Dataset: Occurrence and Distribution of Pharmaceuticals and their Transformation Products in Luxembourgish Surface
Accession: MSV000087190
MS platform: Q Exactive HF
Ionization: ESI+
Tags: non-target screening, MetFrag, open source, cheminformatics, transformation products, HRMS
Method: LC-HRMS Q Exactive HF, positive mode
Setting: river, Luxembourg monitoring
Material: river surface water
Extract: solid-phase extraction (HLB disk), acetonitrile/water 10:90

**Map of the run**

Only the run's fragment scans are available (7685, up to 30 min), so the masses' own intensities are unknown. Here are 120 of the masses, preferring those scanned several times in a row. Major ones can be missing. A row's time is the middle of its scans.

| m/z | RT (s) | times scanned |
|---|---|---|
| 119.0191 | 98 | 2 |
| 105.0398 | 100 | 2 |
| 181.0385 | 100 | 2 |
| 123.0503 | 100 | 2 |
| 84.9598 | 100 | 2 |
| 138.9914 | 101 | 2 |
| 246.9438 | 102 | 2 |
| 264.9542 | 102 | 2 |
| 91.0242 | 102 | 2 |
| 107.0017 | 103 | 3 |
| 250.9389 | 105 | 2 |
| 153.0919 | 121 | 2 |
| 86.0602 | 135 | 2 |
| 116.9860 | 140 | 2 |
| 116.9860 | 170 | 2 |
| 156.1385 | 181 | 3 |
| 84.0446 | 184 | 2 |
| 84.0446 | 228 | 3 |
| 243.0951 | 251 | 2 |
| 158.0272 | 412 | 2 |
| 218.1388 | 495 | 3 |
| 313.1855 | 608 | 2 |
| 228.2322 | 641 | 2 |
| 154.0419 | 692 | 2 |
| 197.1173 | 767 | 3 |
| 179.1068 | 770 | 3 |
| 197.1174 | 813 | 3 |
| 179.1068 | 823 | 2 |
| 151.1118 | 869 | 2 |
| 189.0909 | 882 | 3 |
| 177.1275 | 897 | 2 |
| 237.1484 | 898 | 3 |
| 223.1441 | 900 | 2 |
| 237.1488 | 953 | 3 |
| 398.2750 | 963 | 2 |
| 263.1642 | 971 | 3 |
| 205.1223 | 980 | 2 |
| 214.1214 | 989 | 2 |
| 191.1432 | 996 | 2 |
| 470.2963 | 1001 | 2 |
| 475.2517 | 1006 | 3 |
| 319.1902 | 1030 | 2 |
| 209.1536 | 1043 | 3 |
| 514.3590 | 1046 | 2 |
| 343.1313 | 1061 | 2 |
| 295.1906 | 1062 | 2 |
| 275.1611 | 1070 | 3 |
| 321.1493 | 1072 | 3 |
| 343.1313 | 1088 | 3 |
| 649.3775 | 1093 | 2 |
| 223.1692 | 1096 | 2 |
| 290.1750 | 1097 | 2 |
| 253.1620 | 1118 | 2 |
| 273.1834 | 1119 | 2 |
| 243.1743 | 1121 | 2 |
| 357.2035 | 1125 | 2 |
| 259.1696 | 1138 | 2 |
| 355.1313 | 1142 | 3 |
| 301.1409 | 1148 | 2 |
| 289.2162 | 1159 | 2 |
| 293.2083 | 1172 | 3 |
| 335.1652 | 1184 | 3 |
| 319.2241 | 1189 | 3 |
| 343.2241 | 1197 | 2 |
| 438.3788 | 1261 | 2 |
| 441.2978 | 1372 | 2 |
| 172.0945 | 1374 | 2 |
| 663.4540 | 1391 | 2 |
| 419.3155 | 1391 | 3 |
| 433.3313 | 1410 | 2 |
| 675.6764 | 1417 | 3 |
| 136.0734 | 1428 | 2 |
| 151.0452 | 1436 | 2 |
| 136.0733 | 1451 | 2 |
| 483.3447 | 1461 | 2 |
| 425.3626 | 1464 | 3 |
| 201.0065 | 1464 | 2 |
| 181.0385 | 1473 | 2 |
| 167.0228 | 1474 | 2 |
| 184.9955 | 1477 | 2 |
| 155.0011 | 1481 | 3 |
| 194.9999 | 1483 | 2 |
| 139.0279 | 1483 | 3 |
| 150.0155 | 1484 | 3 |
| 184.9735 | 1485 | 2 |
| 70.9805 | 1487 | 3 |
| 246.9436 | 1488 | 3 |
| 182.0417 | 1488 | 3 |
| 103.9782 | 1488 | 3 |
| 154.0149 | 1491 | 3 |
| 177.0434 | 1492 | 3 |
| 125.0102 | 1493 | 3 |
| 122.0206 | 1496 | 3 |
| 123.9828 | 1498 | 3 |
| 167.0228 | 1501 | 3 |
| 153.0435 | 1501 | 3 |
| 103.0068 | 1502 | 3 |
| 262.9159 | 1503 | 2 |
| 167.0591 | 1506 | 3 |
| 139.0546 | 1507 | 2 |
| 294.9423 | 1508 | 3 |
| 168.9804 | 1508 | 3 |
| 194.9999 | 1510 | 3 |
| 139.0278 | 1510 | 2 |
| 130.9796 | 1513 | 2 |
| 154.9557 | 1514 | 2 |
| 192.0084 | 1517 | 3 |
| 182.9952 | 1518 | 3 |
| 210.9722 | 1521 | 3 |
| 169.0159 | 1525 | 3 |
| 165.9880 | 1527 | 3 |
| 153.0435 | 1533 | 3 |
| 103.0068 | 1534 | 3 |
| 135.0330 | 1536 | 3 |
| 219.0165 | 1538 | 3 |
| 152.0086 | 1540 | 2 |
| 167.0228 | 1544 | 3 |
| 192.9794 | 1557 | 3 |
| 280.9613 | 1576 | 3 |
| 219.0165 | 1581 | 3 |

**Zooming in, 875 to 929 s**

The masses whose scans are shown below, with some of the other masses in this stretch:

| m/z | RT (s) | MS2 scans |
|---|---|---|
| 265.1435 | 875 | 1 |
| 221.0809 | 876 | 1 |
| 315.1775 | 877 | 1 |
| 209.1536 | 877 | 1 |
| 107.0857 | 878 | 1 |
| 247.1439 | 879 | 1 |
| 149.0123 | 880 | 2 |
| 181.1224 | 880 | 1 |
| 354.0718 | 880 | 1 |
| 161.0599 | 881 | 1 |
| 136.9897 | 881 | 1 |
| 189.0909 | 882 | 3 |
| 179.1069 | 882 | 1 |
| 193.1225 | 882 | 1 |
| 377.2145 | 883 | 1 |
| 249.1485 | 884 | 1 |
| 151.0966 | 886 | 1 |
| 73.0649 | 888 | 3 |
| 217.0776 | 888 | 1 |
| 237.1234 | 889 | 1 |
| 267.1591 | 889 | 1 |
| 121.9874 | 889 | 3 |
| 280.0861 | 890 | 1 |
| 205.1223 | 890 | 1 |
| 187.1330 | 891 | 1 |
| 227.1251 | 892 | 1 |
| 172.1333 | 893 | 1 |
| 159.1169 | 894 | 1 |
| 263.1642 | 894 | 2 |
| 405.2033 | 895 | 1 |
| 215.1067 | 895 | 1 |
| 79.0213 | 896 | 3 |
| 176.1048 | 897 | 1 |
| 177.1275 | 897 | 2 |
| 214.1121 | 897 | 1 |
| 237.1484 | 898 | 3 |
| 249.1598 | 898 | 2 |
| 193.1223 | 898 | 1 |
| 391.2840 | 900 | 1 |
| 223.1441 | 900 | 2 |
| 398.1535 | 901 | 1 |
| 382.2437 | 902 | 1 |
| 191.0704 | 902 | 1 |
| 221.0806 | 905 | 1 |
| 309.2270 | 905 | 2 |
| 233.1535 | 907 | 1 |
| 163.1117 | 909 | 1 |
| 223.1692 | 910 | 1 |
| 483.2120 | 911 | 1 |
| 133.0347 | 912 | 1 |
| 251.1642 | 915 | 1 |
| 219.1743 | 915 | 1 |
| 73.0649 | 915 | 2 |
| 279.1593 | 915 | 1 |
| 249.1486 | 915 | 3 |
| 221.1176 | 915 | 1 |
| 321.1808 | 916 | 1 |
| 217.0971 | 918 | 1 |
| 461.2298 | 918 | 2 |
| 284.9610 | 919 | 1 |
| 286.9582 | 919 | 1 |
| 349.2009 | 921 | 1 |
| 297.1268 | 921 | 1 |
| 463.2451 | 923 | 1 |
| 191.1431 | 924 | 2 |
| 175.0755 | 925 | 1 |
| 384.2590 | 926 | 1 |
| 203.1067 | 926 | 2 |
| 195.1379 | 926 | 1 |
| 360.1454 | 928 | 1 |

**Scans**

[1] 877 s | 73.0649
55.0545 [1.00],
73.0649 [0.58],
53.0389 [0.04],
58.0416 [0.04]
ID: Likely formula C4H8O ([M+H]+, ion C4H9O+). (p = 0.95). Class: Organooxygen compounds.
Peak formulas, by exact mass:
  73.0649 C4H9O+ (precursor)
  55.0545 C4H7+
Structure candidates for C4H8O [M+H]+, most likely first:
  Butanone, CCC(C)=O (47%)
  2-methylpropanal, CC(C)C=O (11%)
  something else (42%)

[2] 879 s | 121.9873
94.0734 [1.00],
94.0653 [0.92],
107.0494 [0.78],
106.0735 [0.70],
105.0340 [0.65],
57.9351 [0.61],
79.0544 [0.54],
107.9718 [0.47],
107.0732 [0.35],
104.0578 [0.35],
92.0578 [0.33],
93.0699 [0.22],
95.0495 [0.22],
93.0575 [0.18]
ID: Formula: undetermined. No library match.

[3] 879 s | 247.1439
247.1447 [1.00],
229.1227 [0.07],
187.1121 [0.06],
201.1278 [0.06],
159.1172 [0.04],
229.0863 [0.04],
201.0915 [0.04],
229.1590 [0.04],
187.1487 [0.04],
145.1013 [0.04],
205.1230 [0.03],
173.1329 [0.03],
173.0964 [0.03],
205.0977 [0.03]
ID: Precursor loses C3H6 to 205.0977. Fragments with one fitting formula: 173.1329 C13H17+, 159.1172 C12H15+, 145.1013 C11H13+. Formula: undetermined. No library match.

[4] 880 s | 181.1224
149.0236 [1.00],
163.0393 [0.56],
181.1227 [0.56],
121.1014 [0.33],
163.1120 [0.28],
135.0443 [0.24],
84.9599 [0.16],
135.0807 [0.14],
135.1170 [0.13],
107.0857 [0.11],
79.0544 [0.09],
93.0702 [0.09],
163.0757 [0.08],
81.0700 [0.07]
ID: Composition C11H17O2+; not identified further.

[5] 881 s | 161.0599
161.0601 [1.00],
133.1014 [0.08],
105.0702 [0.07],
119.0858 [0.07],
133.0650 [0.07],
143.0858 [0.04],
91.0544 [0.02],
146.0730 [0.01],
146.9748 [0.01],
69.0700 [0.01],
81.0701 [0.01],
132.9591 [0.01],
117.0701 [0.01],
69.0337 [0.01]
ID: Composition C10H9O2+; not identified further.

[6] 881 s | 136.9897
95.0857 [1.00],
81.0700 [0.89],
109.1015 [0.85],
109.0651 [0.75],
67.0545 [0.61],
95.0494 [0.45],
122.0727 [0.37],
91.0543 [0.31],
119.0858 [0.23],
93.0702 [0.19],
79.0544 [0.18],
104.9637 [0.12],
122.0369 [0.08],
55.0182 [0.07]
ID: Reads as iron adduct ion (FeC2H9O3+). This scan alone may not settle the call. (p = 0.95)

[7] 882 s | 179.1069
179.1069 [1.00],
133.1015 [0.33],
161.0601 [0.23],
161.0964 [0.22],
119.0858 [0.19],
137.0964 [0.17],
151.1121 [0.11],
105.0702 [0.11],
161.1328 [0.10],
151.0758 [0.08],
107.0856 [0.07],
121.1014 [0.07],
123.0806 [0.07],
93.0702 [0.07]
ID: Likely formula C11H14O2 ([M+H]+, ion C11H15O2+). (p = 0.76).
Peak formulas, by exact mass:
  179.1069 C11H15O2+ (precursor)
  161.0964 C11H13O+
  151.1121 C10H15O+
  151.0758 C9H11O2+
  137.0964 C9H13O+
  133.1015 C10H13+
  123.0806 C8H11O+
  121.1014 C9H13+
  119.0858 C9H11+
  107.0856 C8H11+
  105.0702 C8H9+
  93.0702 C7H9+
Structure candidates, most likely first:
  Loliolide, CC1(C)CC(O)CC2(C)OC(=O)C=C12 as [M+H-H2O]+ (19%)
  4a,7-dimethyl-6,8a-dihydro-5H-chromen-2-one, CC1=CC2OC(=O)C=CC2(C)CC1 as [M+H]+ (4%)
  something else (77%)

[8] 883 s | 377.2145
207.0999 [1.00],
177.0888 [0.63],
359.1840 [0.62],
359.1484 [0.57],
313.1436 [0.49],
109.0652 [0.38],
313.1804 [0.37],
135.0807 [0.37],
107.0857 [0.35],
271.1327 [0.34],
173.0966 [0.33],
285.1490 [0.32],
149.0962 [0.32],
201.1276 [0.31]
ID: Likely COCN(CO)c1nc(N(COC)COC)nc(N(COC)COC)n1 (C14H28N6O6, [M+H]+). This scan alone may not settle the call. (p = 0.89).
Peak formulas, by exact mass:
  207.0999 C8H11N6O+
  177.0888 C7H9N6+
  149.0962 C10H13O+
  135.0807 C9H11O+
  109.0652 C7H9O+
  107.0857 C8H11+
Structure candidates for C14H28N6O6 [M+H]+, most likely first:
  COCN(CO)c1nc(N(COC)COC)nc(N(COC)COC)n1 (89%)
  something else (11%)

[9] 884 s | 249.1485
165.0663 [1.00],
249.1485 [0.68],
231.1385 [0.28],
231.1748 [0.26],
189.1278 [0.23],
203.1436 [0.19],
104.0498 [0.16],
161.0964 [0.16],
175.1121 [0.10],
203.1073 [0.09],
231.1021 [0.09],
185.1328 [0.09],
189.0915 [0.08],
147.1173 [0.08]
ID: Likely formula C15H20O3 ([M+H]+, ion C15H21O3+).

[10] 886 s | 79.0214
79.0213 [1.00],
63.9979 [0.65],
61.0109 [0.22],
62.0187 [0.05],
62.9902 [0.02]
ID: [M+H]+ of C2H6OS: Dimethyl sulfoxide, C[S+](C)[O-]. (p = 0.90).
Peak formulas, by exact mass:
  79.0213 C2H7OS+ (precursor)
  61.0109 C2H5S+
Structure candidates for C2H6OS [M+H]+, most likely first:
  Dimethyl sulfoxide, C[S+](C)[O-] (90%)
  something else (10%)

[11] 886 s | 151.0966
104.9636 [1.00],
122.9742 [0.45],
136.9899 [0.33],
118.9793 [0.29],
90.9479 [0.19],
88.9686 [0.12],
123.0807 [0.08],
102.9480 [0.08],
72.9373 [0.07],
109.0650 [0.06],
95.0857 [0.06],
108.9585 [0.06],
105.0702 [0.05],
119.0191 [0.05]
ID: Likely formula C6H14O4 ([M+H]+, ion C6H15O4+). Some main peaks are unassigned, so the spectrum may be mixed.

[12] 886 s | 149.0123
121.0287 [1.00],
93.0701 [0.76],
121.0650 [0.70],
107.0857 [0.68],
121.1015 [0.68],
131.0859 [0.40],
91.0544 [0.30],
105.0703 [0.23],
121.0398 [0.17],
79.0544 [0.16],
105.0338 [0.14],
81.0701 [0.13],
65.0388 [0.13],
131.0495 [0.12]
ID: Formula: undetermined. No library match.

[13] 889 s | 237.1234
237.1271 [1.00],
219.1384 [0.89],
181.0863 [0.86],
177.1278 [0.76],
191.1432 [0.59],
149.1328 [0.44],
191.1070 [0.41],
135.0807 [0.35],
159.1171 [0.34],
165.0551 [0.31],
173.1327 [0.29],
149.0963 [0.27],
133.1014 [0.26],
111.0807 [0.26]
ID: Ion formula probably C12H17N2O3+. (p = 0.68).
Peak formulas, by exact mass:
  181.0863 C10H13O3+
  165.0551 C9H9O3+
  149.1328 C11H17+
  149.0963 C10H13O+
  135.0807 C9H11O+
  133.1014 C10H13+
  111.0807 C7H11O+
Structure candidates for C12H16N2O3 [M+H]+, most likely first:
  Hexobarbital, CN1C(=O)NC(=O)C(C)(C2=CCCCC2)C1=O (33%)
  Cyclobarbital, CCC1(C2=CCCCC2)C(=O)NC(=O)NC1=O (20%)
  something else (47%)

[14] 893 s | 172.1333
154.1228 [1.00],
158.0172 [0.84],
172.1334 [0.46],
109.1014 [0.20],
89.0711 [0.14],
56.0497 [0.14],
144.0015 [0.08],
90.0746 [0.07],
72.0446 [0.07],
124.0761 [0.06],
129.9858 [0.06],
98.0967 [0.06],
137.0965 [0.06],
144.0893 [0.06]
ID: Likely gabapentin, NCC1(CC(=O)O)CCCCC1 (C9H17NO2, [M+H]+). (p = 0.78).
Peak formulas, by exact mass:
  172.1334 C9H18NO2+ (precursor)
  154.1228 C9H16NO+
  137.0965 C9H13O+
  124.0761 C7H10NO+
  109.1014 C8H13+
  98.0967 C6H12N+
  72.0446 C3H6NO+
  56.0497 C3H6N+
Structure candidates for C9H17NO2 [M+H]+, most likely first:
  gabapentin, NCC1(CC(=O)O)CCCCC1 (78%)
  something else (22%)

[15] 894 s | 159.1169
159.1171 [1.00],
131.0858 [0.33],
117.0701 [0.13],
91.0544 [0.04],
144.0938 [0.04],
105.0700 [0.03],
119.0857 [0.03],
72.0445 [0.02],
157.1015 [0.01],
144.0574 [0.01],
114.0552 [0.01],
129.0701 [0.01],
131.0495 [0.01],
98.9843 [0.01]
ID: Composition C12H15+; not identified further. (p = 1.00).
Peak formulas, by exact mass:
  159.1171 C12H15+ (precursor)
  144.0938 C11H12+•
  131.0858 C10H11+
  119.0857 C9H11+
  117.0701 C9H9+
  105.0700 C8H9+
  91.0544 C7H7+

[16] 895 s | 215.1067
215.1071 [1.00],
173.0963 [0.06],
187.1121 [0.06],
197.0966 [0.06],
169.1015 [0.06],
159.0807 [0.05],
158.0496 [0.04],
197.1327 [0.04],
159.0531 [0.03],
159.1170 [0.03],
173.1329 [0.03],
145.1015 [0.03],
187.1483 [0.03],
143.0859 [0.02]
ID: Composition C14H15O2+; not identified further. (p = 1.00).
Peak formulas, by exact mass:
  215.1071 C14H15O2+ (precursor)
  197.0966 C14H13O+
  187.1121 C13H15O+
  173.0963 C12H13O+
  169.1015 C13H13+
  159.1170 C12H15+
  159.0807 C11H11O+
  145.1015 C11H13+
  143.0859 C11H11+

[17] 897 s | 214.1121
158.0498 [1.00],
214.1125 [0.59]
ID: Likely formula C8H15N5S ([M+H]+, ion C8H16N5S+). (p = 0.97). Class: Triazines.
Structure candidates for C8H15N5S [M+H]+, most likely first:
  CSc1nc(N)nc(NC(C)(C)C)n1 (29%)
  something else (71%)

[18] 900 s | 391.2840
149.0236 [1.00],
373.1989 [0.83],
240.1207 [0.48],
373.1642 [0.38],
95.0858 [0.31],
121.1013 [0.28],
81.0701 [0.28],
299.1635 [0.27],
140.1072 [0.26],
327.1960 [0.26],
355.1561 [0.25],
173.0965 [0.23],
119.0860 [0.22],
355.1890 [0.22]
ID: Composition C24H39O4+; not identified further. (p = 0.94).
Peak formulas, by exact mass:
  173.0965 C12H13O+
  149.0236 C8H5O3+
  121.1013 C9H13+
  119.0860 C9H11+
  95.0858 C7H11+
  81.0701 C6H9+

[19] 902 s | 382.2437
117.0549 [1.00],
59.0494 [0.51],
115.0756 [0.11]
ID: Likely formula C17H32O8 ([M+NH4]+, ion C17H36NO8+). (p = 0.93).
Peak formulas, by exact mass:
  117.0549 C5H9O3+
  115.0756 C6H11O2+
  59.0494 C3H7O+

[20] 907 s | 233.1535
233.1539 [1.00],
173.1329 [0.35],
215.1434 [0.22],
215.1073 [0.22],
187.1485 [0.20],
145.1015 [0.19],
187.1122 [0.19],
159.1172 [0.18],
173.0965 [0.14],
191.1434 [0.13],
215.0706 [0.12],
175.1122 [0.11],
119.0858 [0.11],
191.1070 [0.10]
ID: Composition C15H21O2+; not identified further. (p = 1.00).
Peak formulas, by exact mass:
  233.1539 C15H21O2+ (precursor)
  215.1434 C15H19O+
  191.1434 C13H19O+
  191.1070 C12H15O2+
  187.1485 C14H19+
  187.1122 C13H15O+
  175.1122 C12H15O+
  173.1329 C13H17+
  173.0965 C12H13O+
  159.1172 C12H15+
  145.1015 C11H13+
  119.0858 C9H11+

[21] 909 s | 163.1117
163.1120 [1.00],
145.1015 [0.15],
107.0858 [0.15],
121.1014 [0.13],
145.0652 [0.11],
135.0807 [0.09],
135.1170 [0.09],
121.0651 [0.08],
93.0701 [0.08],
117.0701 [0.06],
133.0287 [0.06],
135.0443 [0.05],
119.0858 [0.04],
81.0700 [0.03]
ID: Composition C11H15O+; not identified further. (p = 1.00).
Peak formulas, by exact mass:
  163.1120 C11H15O+ (precursor)
  145.1015 C11H13+
  135.1170 C10H15+
  135.0807 C9H11O+
  121.1014 C9H13+
  121.0651 C8H9O+
  119.0858 C9H11+
  117.0701 C9H9+
  107.0858 C8H11+
  93.0701 C7H9+
  81.0700 C6H9+

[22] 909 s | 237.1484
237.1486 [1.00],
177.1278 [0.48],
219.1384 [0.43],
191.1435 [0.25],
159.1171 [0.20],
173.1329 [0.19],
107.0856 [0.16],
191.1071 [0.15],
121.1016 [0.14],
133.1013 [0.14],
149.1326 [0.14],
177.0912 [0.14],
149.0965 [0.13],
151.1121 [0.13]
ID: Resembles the [M+H-2H2O]+ spectrum of Dihydroartemisinin (CC1CCC2C(C)C(O)OC3OC4(C)CCC1C32OO4, m/z 249.1485); the precursor differs by -C. Ion formula C14H21O3+. The formula is firmer than the structure.
Peak formulas, by exact mass:
  237.1486 C14H21O3+ (precursor)
  219.1384 C14H19O2+
  191.1435 C13H19O+
  191.1071 C12H15O2+
  177.1278 C12H17O+
  173.1329 C13H17+
  159.1171 C12H15+
  151.1121 C10H15O+
  149.1326 C11H17+
  149.0965 C10H13O+
  133.1013 C10H13+
  121.1016 C9H13+
  107.0856 C8H11+

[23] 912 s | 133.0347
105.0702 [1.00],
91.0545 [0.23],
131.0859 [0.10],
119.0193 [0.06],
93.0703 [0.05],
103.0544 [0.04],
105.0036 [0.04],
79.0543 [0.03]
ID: Formula: undetermined. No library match.

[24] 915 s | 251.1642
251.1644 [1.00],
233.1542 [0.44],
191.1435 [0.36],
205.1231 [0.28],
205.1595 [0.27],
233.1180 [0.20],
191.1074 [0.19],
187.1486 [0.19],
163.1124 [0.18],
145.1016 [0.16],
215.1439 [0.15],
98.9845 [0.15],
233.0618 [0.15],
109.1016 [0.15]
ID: Likely formula C15H22O3 ([M+H]+, ion C15H23O3+). (p = 0.88).
Peak formulas, by exact mass:
  251.1644 C15H23O3+ (precursor)
  233.1542 C15H21O2+
  215.1439 C15H19O+
  205.1595 C14H21O+
  205.1231 C13H17O2+
  191.1435 C13H19O+
  191.1074 C12H15O2+
  187.1486 C14H19+
  163.1124 C11H15O+
  145.1016 C11H13+
  109.1016 C8H13+

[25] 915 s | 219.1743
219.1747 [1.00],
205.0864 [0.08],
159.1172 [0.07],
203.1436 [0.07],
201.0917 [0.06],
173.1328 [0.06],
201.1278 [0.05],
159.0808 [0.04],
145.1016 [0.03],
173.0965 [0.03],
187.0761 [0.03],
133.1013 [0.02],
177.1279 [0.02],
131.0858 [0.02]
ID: Composition C15H23O+; not identified further. (p = 0.99).
Peak formulas, by exact mass:
  219.1747 C15H23O+ (precursor)
  203.1436 C14H19O+
  177.1279 C12H17O+
  173.1328 C13H17+
  159.1172 C12H15+
  145.1016 C11H13+
  133.1013 C10H13+
  131.0858 C10H11+

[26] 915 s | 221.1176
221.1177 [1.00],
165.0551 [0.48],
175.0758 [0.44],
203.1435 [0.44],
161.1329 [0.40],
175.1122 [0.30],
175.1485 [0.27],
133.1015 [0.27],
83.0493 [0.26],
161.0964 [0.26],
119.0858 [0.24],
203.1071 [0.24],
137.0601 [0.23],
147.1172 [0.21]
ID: Likely formula C13H16O3 ([M+H]+, ion C13H17O3+). (p = 0.80).
Peak formulas, by exact mass:
  221.1177 C13H17O3+ (precursor)
  203.1071 C13H15O2+
  175.1122 C12H15O+
  175.0758 C11H11O2+
  165.0551 C9H9O3+
  161.0964 C11H13O+
  147.1172 C11H15+
  137.0601 C8H9O2+
  133.1015 C10H13+
  119.0858 C9H11+
  83.0493 C5H7O+

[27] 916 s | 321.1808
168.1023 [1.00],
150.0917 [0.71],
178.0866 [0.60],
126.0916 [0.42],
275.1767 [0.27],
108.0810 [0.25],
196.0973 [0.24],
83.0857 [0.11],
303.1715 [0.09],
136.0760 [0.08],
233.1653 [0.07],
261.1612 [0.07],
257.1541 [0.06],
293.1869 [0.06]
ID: Likely formula C17H24N2O4 ([M+H]+, ion C17H25N2O4+). (p = 0.90).
Peak formulas, by exact mass:
  303.1715 C17H23N2O3+
  293.1869 C16H25N2O3+
  275.1767 C16H23N2O2+
  261.1612 C15H21N2O2+
  233.1653 C14H21N2O+
  196.0973 C10H14NO3+
  178.0866 C10H12NO2+
  168.1023 C9H14NO2+
  150.0917 C9H12NO+
  136.0760 C8H10NO+
  126.0916 C7H12NO+
  108.0810 C7H10N+
  83.0857 C6H11+

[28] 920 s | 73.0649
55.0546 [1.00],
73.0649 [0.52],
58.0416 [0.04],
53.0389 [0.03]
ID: Likely formula C4H8O ([M+H]+, ion C4H9O+). (p = 0.95). Class: Organooxygen compounds.
Peak formulas, by exact mass:
  73.0649 C4H9O+ (precursor)
  55.0546 C4H7+
Structure candidates for C4H8O [M+H]+, most likely first:
  Butanone, CCC(C)=O (47%)
  2-methylpropanal, CC(C)C=O (11%)
  something else (42%)

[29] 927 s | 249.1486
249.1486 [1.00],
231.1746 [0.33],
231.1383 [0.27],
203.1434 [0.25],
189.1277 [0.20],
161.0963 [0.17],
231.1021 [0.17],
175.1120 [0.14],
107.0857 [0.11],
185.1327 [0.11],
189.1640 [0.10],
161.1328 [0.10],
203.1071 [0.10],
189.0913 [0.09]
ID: Likely formula C15H20O3 ([M+H]+, ion C15H21O3+). (p = 0.94). Class: Prenol lipids.
Peak formulas, by exact mass:
  249.1486 C15H21O3+ (precursor)
  231.1383 C15H19O2+
  203.1434 C14H19O+
  203.1071 C13H15O2+
  189.1277 C13H17O+
  189.0913 C12H13O2+
  185.1327 C14H17+
  175.1120 C12H15O+
  161.1328 C12H17+
  161.0963 C11H13O+
  107.0857 C8H11+

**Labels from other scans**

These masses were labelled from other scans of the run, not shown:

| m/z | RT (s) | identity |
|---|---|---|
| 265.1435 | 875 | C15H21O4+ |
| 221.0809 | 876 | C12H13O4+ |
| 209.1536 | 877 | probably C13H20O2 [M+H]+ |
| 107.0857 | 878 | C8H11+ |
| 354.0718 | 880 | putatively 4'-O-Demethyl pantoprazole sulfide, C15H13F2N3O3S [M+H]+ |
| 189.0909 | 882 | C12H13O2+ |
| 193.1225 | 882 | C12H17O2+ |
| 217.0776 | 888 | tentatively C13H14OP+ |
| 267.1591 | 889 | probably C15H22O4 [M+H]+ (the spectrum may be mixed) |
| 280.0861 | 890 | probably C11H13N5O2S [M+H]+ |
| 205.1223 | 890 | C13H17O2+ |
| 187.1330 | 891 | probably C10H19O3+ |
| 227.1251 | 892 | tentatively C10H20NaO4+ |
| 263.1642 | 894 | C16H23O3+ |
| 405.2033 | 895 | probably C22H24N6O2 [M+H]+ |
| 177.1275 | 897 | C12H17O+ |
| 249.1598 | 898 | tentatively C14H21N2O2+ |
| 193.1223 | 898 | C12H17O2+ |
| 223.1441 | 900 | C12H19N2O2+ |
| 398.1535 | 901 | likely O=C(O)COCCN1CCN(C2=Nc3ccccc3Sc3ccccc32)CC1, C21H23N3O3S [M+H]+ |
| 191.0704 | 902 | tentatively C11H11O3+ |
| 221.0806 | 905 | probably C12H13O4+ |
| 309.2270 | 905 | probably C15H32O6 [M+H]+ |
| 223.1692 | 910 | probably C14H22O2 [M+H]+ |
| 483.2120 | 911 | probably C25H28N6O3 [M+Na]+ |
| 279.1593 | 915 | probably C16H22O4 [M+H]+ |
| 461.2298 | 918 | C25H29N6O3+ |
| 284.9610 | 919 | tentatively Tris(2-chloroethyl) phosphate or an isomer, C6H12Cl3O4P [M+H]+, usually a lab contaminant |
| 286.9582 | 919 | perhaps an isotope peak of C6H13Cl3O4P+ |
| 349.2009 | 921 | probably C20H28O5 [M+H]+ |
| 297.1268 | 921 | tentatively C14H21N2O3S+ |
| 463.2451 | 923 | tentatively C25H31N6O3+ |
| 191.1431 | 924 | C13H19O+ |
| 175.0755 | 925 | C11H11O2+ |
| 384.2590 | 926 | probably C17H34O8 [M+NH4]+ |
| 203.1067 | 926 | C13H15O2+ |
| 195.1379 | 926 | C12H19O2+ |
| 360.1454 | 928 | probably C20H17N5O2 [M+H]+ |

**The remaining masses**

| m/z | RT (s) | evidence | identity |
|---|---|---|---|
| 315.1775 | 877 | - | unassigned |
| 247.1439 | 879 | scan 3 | unassigned |
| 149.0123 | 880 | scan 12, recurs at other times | unassigned (perhaps background, or a peak's tail) |
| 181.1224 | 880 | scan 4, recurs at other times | probably C11H17O2+ (perhaps background, or a peak's tail) |
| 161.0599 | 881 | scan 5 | probably C10H9O2+ |
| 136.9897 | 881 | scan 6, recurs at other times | probably an iron adduct ion (perhaps background, or a peak's tail) |
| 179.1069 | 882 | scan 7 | probably C11H14O2 [M+H]+ |
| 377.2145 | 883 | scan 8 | likely COCN(CO)c1nc(N(COC)COC)nc(N(COC)COC)n1, C14H28N6O6 [M+H]+, usually a lab contaminant |
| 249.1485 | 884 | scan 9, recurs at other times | probably C15H20O3 [M+H]+ (perhaps background, or a peak's tail) |
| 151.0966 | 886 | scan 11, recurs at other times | probably C6H14O4 [M+H]+ (the spectrum may be mixed) (perhaps background, or a peak's tail) |
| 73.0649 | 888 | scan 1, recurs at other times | probably C4H8O [M+H]+ (perhaps background, or a peak's tail) |
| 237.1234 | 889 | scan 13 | tentatively C12H17N2O3+ |
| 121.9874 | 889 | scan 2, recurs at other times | unassigned (perhaps background, or a peak's tail) |
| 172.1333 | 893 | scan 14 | likely gabapentin, C9H17NO2 [M+H]+ |
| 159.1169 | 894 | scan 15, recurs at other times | C12H15+ (perhaps background, or a peak's tail) |
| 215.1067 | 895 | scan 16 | C14H15O2+ |
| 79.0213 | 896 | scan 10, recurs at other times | Dimethyl sulfoxide, C2H6OS [M+H]+, usually a lab contaminant (perhaps background, or a peak's tail) |
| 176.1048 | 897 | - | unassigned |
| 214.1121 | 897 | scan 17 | probably C8H15N5S [M+H]+ |
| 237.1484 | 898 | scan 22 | C14H21O3+ |
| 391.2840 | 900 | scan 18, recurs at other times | C24H39O4+ (perhaps background, or a peak's tail) |
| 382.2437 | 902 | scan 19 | probably C17H32O8 [M+NH4]+ |
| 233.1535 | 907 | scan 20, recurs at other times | C15H21O2+ (perhaps background, or a peak's tail) |
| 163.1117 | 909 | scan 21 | C11H15O+ |
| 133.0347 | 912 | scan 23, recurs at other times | unassigned (perhaps background, or a peak's tail) |
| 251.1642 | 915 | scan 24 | probably C15H22O3 [M+H]+ |
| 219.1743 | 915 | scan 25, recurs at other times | C15H23O+ (perhaps background, or a peak's tail) |
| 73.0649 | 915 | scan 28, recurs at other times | probably C4H8O [M+H]+ (perhaps background, or a peak's tail) |
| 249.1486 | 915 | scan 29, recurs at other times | probably C15H20O3 [M+H]+ (perhaps background, or a peak's tail) |
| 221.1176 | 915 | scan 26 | probably C13H16O3 [M+H]+ |
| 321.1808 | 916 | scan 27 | probably C17H24N2O4 [M+H]+ |
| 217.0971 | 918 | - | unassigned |